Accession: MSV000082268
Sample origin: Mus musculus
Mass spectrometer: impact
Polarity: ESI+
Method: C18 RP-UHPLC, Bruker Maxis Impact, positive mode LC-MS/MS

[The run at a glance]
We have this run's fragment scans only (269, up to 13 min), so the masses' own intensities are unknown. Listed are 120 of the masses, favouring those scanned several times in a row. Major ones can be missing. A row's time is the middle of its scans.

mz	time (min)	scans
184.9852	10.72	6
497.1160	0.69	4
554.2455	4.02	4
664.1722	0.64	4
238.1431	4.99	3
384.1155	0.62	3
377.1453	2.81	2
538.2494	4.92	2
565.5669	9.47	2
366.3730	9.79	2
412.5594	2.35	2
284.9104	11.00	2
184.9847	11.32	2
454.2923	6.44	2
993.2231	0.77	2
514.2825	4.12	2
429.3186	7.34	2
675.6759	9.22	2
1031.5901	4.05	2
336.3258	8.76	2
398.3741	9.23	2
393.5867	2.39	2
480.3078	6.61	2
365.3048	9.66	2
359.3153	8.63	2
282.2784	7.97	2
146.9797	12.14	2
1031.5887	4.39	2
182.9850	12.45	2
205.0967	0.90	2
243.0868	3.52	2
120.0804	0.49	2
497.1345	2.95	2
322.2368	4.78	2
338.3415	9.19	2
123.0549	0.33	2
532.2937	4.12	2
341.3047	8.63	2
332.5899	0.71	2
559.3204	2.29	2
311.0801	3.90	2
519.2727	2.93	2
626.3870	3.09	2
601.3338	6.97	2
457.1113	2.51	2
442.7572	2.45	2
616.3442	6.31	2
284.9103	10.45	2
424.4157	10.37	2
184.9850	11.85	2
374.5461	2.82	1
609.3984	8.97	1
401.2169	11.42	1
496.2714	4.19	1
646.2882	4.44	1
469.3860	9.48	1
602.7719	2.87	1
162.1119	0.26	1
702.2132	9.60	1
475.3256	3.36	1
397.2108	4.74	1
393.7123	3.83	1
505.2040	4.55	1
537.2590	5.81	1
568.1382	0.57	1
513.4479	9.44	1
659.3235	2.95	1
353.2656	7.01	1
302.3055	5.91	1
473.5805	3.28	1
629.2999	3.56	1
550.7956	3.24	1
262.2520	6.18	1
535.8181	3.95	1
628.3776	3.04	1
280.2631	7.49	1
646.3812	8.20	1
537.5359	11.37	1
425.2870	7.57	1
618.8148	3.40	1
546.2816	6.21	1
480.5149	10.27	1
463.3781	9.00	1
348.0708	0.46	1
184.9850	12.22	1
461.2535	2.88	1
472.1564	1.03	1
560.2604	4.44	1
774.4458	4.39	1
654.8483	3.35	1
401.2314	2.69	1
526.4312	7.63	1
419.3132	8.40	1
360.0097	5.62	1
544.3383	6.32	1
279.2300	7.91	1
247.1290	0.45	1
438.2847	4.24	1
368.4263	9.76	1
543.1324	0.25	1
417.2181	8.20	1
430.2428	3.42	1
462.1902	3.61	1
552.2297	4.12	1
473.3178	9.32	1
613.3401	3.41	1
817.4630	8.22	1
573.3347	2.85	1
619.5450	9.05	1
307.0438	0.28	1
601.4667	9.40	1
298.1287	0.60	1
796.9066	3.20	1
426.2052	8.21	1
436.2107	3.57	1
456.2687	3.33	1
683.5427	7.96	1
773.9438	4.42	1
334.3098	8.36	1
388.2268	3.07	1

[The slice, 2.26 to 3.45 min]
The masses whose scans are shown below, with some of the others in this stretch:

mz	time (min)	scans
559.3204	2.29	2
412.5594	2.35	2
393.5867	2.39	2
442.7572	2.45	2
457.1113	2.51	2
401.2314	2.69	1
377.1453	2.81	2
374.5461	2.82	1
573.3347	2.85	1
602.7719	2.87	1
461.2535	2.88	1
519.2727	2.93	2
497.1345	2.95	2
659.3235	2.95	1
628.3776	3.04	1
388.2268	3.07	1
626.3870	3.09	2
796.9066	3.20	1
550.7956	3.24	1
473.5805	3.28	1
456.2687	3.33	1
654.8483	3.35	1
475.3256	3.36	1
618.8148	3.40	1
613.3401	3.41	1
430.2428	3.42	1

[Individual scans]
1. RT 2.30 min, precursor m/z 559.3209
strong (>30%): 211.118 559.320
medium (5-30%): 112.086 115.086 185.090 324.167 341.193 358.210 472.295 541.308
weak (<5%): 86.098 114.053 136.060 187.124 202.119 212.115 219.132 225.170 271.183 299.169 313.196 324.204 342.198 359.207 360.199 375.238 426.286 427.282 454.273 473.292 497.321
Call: Likely formula C23H42N8O8 ([M+H]+, ion C23H43N8O8+).
Peak formulas, by exact mass:
- m/z 112.086 C5H10N3+
- m/z 115.086 C5H11N2O+
- m/z 136.060 C4H10NO4+
- m/z 211.118 C9H15N4O2+
- m/z 225.170 C11H21N4O+
- m/z 341.193 C14H25N6O4+
- m/z 358.210 C20H28N3O3+
- m/z 541.308 C23H41N8O7+ loss of H2O
- m/z 559.320 C23H43N8O8+ (precursor)

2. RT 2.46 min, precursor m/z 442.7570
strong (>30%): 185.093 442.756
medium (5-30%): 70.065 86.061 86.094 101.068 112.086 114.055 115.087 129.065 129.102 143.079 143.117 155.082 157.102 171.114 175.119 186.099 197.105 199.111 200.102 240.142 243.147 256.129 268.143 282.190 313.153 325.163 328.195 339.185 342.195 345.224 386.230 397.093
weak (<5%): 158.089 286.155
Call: Low-mass fragments fit 129.102 C6H13N2O+, 114.055 C5H8NO2+, 112.086 C5H10N3+, 70.065 C4H8N+.

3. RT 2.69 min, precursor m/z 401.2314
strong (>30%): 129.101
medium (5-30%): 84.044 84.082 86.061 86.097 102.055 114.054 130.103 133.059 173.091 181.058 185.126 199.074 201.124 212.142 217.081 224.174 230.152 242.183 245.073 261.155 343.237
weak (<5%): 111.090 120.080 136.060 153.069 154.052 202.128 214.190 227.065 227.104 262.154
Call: Low-mass fragments fit 173.091 C7H13N2O3+, 114.054 C5H8NO2+, 102.055 C4H8NO2+, 86.097 C5H12N+, 84.044 C4H6NO+.

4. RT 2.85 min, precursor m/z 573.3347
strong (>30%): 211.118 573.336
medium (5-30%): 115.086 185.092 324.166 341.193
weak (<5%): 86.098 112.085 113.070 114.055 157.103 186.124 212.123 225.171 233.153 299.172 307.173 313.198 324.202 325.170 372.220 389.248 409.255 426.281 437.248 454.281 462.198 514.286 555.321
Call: Likely formula C24H44N8O8 ([M+H]+, ion C24H45N8O8+).
Peak formulas, by exact mass:
- m/z 113.070 C5H9N2O+
- m/z 114.055 C5H8NO2+
- m/z 115.086 C5H11N2O+
- m/z 185.092 C8H13N2O3+
- m/z 211.118 C9H15N4O2+
- m/z 233.153 C15H21O2+
- m/z 299.172 C14H19N8+
- m/z 307.173 C14H27O7+
- m/z 324.166 C14H22N5O4+
- m/z 324.202 C15H26N5O3+
- m/z 372.220 C11H30N7O7+
- m/z 389.248 C16H33N6O5+ loss of C8H12N2O3
- m/z 437.248 C20H33N6O5+ loss of C4H12N2O3
- m/z 514.286 C23H40N5O8+ loss of CH5N3
- m/z 555.321 C24H43N8O7+ loss of H2O
- m/z 573.336 C24H45N8O8+ (precursor)

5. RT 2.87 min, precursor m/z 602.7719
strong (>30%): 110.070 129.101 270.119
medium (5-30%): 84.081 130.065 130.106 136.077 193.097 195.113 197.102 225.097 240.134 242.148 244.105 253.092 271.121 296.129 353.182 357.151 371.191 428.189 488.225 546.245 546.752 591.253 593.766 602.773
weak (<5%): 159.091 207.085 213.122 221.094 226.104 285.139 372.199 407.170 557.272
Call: Low-mass fragments fit 130.065 C9H8N+, 110.070 C5H8N3+, 84.081 C5H10N+. Commonly read as 110.070 (histidine immonium), though other structures fit.

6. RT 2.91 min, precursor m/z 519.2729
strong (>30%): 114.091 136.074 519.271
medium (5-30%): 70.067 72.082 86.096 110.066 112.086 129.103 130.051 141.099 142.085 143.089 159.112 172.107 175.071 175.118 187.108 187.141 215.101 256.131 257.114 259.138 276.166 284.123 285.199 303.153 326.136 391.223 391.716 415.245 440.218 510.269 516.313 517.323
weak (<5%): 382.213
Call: Low-mass fragments fit 172.107 C7H14N3O2+, 159.112 C7H15N2O2+, 114.091 C6H12NO+, 112.086 C5H10N3+, 86.096 C5H12N+. Commonly read as 86.096 (leucine or isoleucine immonium), though other structures fit.

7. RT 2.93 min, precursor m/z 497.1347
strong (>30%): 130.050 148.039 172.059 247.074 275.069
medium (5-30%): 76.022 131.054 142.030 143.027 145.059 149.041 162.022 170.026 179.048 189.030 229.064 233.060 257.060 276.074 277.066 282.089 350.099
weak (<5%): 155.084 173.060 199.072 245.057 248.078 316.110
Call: Likely formula C20H24N4O9S ([M+H]+, ion C20H25N4O9S+). Class: Carboxylic acids and derivatives.
Possible structures for C20H24N4O9S [M+H]+ (probability):
- CC(=O)NC(CCC(=O)NC(CSC(=O)c1ccccc1NC=O)C(=O)NCC(=O)O)C(=O)O (in silico) 0.10
- none of these 0.90
Peak formulas, by exact mass:
- m/z 76.022 C2H6NS+
- m/z 130.050 C5H8NO3+
- m/z 143.027 C5H7N2OS+
- m/z 145.059 C5H9N2O3+
- m/z 148.039 C8H6NO2+
- m/z 162.022 C5H8NO3S+
- m/z 170.026 C7H8NO2S+
- m/z 172.059 C7H10NO4+
- m/z 173.060 C11H9O2+
- m/z 233.060 C16H9O2+
- m/z 257.060 C6H13N2O9+
- m/z 282.089 C12H16N3O3S+
- m/z 316.110 C16H18N3O2S+ loss of C4H7NO7
- m/z 350.099 C12H20N3O7S+ loss of C8H5NO2

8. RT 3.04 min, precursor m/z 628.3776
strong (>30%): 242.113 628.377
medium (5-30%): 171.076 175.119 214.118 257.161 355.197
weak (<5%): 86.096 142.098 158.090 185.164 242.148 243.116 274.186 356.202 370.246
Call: Likely formula C27H49N9O8 ([M+H]+, ion C27H50N9O8+). Class: Carboxylic acids and derivatives.
Peak formulas, by exact mass:
- m/z 86.096 C5H12N+
- m/z 171.076 C7H11N2O3+
- m/z 175.119 C6H15N4O2+
- m/z 185.164 C10H21N2O+
- m/z 214.118 C9H16N3O3+
- m/z 242.113 C10H16N3O4+
- m/z 257.161 C11H21N4O3+
- m/z 274.186 C11H24N5O3+
- m/z 355.197 C16H27N4O5+
- m/z 628.377 C27H50N9O8+ (precursor)

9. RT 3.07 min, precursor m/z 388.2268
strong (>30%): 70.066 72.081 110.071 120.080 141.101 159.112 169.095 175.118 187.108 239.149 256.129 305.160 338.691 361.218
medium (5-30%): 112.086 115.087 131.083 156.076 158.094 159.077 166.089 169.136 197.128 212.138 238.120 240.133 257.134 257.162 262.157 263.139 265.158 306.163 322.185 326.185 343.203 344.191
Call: Low-mass fragments fit 159.112 C7H15N2O2+, 156.076 C6H10N3O2+, 120.080 C8H10N+, 115.087 C5H11N2O+, 112.086 C5H10N3+, 72.081 C4H10N+. Commonly read as 120.080 (phenylalanine immonium), though other structures fit.

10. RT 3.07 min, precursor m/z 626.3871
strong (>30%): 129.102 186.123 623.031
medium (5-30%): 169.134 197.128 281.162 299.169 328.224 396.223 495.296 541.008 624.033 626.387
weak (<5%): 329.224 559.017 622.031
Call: Likely formula C29H51N7O8 ([M+H]+, ion C29H52N7O8+). Some main peaks are unassigned, so the spectrum may be mixed.

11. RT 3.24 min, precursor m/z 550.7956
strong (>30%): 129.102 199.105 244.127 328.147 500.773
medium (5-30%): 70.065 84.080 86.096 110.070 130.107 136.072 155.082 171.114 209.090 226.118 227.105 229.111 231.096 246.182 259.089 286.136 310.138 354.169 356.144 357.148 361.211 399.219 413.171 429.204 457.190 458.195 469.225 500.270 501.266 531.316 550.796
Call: Low-mass fragments fit 129.102 C6H13N2O+, 86.096 C5H12N+, 84.080 C5H10N+, 70.065 C4H8N+. Commonly read as 84.080 (lysine or pipecolate immonium), though other structures fit.

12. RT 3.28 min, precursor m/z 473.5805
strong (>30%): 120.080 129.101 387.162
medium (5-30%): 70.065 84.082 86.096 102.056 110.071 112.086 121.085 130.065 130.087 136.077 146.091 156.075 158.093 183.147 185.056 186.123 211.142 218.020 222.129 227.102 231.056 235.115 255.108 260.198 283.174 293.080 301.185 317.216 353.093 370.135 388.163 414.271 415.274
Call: Low-mass fragments fit 120.080 C8H10N+, 112.086 C5H10N3+, 110.071 C5H8N3+, 86.096 C5H12N+, 70.065 C4H8N+. Commonly read as 120.080 (phenylalanine immonium), 110.071 (histidine immonium), 70.065 (proline immonium), though other structures fit.

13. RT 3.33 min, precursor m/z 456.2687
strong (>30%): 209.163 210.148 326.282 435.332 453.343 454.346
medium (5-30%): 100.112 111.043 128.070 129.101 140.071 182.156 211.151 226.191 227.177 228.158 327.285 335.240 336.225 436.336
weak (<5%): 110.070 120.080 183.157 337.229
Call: Low-mass fragments fit 140.071 C7H10NO2+, 100.112 C6H14N+.

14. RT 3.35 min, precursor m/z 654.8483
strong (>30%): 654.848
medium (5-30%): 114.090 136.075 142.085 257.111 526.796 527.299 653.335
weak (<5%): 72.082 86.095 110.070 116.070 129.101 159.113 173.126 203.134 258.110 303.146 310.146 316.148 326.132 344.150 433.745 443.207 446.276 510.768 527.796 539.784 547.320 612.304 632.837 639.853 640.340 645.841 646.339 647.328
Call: Low-mass fragments fit 136.075 C8H10NO+, 116.070 C5H10NO2+, 110.070 C5H8N3+, 86.095 C5H12N+. Commonly read as 136.075 (tyrosine immonium), though other structures fit.

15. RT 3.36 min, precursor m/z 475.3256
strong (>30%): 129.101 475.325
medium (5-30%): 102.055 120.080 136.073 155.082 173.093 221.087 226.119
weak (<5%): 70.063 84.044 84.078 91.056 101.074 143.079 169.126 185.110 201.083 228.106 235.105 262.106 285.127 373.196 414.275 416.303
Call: Low-mass fragments fit 120.080 C8H10N+, 102.055 C4H8NO2+, 84.044 C4H6NO+. Commonly read as 120.080 (phenylalanine immonium), though other structures fit.

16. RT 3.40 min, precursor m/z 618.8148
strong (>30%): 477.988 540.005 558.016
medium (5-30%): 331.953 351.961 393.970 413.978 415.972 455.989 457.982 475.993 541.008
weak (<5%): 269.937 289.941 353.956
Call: Reads as inorganic or metal-containing ion.

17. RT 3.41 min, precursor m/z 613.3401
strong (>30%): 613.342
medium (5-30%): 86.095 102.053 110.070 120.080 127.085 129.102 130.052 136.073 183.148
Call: Low-mass fragments fit 129.102 C6H13N2O+, 120.080 C8H10N+. Commonly read as 120.080 (phenylalanine immonium), though other structures fit.

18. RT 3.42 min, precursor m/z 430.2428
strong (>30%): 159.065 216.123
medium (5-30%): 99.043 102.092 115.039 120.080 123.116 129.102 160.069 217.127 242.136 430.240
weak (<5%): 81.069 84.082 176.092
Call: Low-mass fragments fit 129.102 C6H13N2O+, 123.116 C9H15+, 120.080 C8H10N+, 115.039 C5H7O3+, 102.092 C5H12NO+.

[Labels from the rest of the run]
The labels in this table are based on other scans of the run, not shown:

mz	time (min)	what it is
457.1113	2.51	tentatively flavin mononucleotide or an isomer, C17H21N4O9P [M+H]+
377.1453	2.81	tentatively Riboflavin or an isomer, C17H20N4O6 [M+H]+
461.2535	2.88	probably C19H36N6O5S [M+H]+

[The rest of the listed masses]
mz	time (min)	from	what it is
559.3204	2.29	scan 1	probably C23H42N8O8 [M+H]+
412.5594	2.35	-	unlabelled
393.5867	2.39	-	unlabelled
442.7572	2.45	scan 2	unlabelled
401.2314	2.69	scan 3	unlabelled
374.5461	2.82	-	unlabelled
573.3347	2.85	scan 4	probably C24H44N8O8 [M+H]+
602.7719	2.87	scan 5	unlabelled
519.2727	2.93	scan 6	unlabelled
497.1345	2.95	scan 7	probably C20H24N4O9S [M+H]+
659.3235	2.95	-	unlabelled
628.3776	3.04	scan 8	probably C27H49N9O8 [M+H]+
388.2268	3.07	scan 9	unlabelled
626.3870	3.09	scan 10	probably C29H51N7O8 [M+H]+ (the spectrum may be mixed)
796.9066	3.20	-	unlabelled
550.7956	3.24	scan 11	unlabelled
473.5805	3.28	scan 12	unlabelled
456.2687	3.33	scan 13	unlabelled
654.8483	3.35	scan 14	unlabelled
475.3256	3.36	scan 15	unlabelled
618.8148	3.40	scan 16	probably an inorganic or metal-containing ion
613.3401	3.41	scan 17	unlabelled
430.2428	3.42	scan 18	unlabelled